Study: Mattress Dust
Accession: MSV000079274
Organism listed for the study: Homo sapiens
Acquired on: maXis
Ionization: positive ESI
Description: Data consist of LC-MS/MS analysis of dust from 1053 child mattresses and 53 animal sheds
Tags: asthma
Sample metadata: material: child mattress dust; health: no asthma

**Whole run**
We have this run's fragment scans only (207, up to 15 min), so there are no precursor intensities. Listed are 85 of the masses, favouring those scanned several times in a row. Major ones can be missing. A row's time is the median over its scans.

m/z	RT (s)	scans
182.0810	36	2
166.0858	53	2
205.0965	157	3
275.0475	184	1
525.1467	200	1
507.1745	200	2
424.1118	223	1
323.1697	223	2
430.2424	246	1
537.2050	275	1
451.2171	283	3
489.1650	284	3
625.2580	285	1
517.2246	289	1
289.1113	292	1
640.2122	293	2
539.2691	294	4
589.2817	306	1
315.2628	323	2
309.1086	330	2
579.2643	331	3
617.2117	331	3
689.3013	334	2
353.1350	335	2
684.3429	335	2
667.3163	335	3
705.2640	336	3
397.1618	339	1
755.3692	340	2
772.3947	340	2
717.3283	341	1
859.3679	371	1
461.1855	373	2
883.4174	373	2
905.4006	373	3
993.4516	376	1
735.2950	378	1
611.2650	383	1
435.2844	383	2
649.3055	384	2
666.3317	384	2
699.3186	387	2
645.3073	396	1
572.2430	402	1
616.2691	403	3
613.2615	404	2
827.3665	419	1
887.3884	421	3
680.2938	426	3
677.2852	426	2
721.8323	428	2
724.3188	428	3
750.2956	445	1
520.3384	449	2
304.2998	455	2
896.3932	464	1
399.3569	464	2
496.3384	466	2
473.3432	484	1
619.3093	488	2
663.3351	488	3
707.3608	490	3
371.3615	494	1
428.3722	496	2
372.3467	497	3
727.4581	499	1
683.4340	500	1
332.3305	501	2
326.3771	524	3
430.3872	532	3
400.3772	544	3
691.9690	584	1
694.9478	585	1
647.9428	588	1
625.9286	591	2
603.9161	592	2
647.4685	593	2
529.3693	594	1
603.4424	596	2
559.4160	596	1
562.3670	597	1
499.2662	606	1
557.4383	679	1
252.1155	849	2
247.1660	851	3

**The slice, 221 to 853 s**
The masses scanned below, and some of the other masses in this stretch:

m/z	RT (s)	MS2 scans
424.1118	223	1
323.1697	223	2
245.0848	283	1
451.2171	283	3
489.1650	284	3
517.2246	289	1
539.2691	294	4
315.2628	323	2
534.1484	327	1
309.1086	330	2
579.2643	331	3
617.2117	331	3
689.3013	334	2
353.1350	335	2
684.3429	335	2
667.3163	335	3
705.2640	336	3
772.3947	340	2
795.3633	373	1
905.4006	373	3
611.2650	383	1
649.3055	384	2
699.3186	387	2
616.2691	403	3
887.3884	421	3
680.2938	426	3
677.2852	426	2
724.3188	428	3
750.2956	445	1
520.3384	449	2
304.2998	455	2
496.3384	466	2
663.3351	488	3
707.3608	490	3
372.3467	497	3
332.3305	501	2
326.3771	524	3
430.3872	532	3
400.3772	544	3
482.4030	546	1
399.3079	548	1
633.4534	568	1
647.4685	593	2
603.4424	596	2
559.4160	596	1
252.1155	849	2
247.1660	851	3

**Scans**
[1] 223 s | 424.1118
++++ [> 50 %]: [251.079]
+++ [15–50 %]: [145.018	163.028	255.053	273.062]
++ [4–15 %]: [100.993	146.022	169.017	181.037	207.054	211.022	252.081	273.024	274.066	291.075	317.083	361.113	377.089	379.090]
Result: Tentative formulas, best first: C14H23N3O10P+, score 0.11.

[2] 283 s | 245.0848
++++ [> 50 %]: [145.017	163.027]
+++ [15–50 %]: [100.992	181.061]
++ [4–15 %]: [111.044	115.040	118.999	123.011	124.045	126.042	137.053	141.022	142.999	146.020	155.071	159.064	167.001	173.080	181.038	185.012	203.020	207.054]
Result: Probably not a sample metabolite as such: calcium adduct ion, CaC8H19N3OS+. Estimated probability 0.58.

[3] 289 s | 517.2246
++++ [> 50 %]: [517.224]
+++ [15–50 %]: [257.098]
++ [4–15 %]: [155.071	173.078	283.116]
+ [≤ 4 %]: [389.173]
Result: Tentative formulas, best first: C22H38NaO12+, score 0.37.

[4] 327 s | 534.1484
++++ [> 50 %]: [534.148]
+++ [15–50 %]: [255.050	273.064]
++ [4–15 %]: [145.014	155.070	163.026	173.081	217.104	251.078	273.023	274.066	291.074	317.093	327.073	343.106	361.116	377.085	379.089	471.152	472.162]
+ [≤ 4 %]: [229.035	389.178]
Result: Tentative formulas, best first: C21H28NO15+, score 0.13.

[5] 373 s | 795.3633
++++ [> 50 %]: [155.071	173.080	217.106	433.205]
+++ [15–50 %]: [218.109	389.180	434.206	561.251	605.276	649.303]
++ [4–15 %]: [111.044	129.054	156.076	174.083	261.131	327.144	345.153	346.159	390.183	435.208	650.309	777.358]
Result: Losses from the precursor: H2O to 777.358, C6H10O4 to 649.303.

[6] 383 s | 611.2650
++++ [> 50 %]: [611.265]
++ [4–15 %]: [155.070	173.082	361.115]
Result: Ion formula probably C34H40N2NaO7+. This ion alone may not settle the call. Estimated probability 0.65.

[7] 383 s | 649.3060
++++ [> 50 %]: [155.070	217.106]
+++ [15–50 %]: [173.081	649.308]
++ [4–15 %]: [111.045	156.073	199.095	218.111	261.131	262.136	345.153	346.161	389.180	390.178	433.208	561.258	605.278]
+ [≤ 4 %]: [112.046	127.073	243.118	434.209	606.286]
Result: Ion formula probably C30H49O15+. Estimated probability 0.66.
Peak formulas, by exact mass: 111.045 = C6H7O2+; 199.095 = C10H15O4+; 217.106 = C10H17O5+; 261.131 = C12H21O6+; 345.153 = C16H25O8+; 389.180 = C18H29O9+; 433.208 = C20H33O10+; 561.258 = C26H41O13+ loss of C4H8O2; 605.278 = C28H45O14+ loss of C2H4O; 649.308 = C30H49O15+ precursor
Chance of each structure for C30H48O15 [M+H]+: O=C1CCCCC(=O)OCCOCCOC(=O)CCCCC(=O)OCCOCCOC(=O)CCCCC(=O)OCCOCCO1 (in silico) 0.22; something else 0.78

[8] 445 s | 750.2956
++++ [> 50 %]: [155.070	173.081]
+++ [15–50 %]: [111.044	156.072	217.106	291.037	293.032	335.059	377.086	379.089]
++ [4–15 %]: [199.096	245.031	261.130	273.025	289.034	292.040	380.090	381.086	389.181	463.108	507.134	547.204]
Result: Tentative formulas, best first: C36H48NO16+, score 0.17.

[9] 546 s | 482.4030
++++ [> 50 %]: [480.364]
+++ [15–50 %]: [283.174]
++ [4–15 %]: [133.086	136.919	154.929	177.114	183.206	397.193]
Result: C25H56NO7+; most likely C25H52O7 as [M+NH4]+. No structure assigned. Much of the strong signal is not assigned to this ion.

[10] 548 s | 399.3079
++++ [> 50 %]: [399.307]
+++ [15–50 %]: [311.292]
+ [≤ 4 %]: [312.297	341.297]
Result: Tentatively 2-[2-[2-(2-tridecan-7-yloxyethoxy)ethoxy]ethoxy]ethanol, CCCCCCC(CCCCCC)OCCOCCOCCOCCO or a related isomer (C21H44O5, [M+Na]+). Estimated probability 0.52. Likely class: Organooxygen compounds. This ion alone may not settle the call.
Peak formulas, by exact mass: 311.292 = C20H39O2+; 399.307 = C21H44NaO5+ precursor

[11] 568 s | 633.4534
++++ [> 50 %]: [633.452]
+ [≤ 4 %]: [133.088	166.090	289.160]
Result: Composition C32H66NaO10+; not identified further. This ion alone may not settle the call.

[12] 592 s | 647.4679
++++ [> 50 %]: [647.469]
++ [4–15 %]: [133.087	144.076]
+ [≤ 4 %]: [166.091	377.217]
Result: C33H68NaO10+; most likely C33H68O10 as [M+Na]+. No structure assigned. This scan alone may not settle the call. Estimated probability 0.72.
Peak formulas, by exact mass: 133.087 = C6H13O3+; 377.217 = C16H34NaO8+; 647.469 = C33H68NaO10+ precursor
Chance of each structure for C33H68O10 [M+Na]+: CCCCCCCCCCCCCCCOCCOCCOCCOCCOCCOCCOCCOCCOCCO 0.17; CCCCCCCCCCCCOCC(C)OCC(C)OCC(C)OCCOCCOCCOCCOCCOCCO 0.07; CCCCCCCCCCCCCOCCOCCOCCOCCOCCOCCOCCOCCOCCOCC 0.06; something else 0.70

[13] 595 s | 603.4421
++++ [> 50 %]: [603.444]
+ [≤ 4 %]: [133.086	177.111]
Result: C31H64NaO9+; most likely C31H64O9 as [M+Na]+. No structure assigned. This scan alone may not settle the call. Estimated probability 0.77.
Chance of each structure for C31H64O9 [M+Na]+: CCCCCCCCCCCCCOCCOCCOCCOCCOCCOCCOCCOCCOCC 0.12; CCCCCCCCCCCCCCCOCCOCCOCCOCCOCCOCCOCCOCCO 0.04; CCCCCCCCCCCCOCC(C)OCC(C)OCC(C)OCCOCCOCCOCCOCCO 0.03; something else 0.81

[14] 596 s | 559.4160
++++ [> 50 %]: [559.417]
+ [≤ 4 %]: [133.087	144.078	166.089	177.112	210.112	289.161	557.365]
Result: C29H60NaO8+; most likely C29H60O8 as [M+Na]+. No structure assigned. Estimated probability 0.76.
Chance of each structure for C29H60O8 [M+Na]+: CCCCCCCCCCCCCOCCOCCOCCOCCOCCOCCOCCOCC 0.35; CCCCCCCCCCCCCCCOCCOCCOCCOCCOCCOCCOCCO 0.18; CCCCCCCCCCCCOCC(C)OCC(C)OCC(C)OCCOCCOCCOCCO 0.07; CC(C)CCCC(C)CCCC(C)CCOCCOCCOCCOCCOCCOCCOCCO 0.04; something else 0.36

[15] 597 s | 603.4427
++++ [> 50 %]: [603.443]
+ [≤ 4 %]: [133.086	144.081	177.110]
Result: Ion formula probably C31H64NaO9+. This scan alone may not settle the call.

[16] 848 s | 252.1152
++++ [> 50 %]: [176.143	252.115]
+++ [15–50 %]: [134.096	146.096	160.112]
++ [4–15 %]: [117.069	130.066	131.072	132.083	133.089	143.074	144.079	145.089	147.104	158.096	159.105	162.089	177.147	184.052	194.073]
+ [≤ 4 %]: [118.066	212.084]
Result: Tentative formulas, best first: C14H19ClNO+, score 0.30; C12H18N3OS+, score 0.17.

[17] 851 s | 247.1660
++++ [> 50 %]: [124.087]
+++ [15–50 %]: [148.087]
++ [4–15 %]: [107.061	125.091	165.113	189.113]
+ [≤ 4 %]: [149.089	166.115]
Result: Ion formula probably C12H19N6+. Estimated probability 0.74.
Peak formulas, by exact mass: 107.061 = C6H7N2+ loss of C6H12N4; 124.087 = C6H10N3+ loss of C6H9N3; 148.087 = C8H10N3+ loss of C4H9N3; 165.113 = C8H13N4+ loss of C4H6N2; 189.113 = C10H13N4+ loss of C2H6N2

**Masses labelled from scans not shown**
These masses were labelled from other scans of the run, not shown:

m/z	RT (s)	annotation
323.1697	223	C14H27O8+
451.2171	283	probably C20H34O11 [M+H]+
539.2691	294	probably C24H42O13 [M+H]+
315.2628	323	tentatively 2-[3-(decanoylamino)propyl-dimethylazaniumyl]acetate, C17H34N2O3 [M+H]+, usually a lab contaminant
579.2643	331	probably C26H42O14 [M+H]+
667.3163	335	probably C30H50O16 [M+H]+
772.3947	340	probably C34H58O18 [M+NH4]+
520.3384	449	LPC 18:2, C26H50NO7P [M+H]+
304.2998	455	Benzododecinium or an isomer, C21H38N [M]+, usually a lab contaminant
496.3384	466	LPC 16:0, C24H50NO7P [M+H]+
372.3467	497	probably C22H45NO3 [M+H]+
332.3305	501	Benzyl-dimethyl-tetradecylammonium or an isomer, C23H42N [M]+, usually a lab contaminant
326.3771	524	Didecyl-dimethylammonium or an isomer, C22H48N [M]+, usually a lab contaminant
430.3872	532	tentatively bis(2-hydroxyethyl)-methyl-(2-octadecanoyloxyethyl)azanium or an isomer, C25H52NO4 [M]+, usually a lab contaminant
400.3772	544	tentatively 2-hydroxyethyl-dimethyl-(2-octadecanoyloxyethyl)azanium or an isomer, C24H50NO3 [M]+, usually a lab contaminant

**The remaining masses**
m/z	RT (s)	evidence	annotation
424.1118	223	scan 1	no label
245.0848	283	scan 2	probably a calcium adduct ion
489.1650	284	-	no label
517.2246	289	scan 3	no label
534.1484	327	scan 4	no label
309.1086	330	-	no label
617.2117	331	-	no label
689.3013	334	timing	probably [M+Na]+ of the molecule that gives 667.3163 (C30H50O16)
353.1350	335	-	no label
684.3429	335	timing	probably [M+NH4]+ of the molecule that gives 667.3163 (C30H50O16)
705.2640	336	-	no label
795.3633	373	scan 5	no label
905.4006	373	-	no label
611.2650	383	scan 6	tentatively C34H40N2NaO7+
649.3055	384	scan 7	tentatively C30H49O15+
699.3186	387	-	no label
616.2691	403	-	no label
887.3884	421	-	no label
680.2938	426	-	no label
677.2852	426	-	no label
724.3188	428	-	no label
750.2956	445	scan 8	no label
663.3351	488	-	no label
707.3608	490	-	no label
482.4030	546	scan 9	probably C25H52O7 [M+NH4]+ (the spectrum may be mixed)
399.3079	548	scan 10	tentatively 2-[2-[2-(2-tridecan-7-yloxyethoxy)ethoxy]ethoxy]ethanol or an isomer, C21H44O5 [M+Na]+, usually a lab contaminant
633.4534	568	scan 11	probably C32H66NaO10+
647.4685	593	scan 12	probably C33H68O10 [M+Na]+
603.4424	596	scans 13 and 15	probably C31H64O9 [M+Na]+
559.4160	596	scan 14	probably C29H60O8 [M+Na]+
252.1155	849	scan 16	no label
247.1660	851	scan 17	tentatively C12H19N6+

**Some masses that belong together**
- At 335 s, 3 masses probably come from one molecule, C30H50O16: 667.3163 [M+H]+, 689.3013 [M+Na]+ and 684.3429 [M+NH4]+.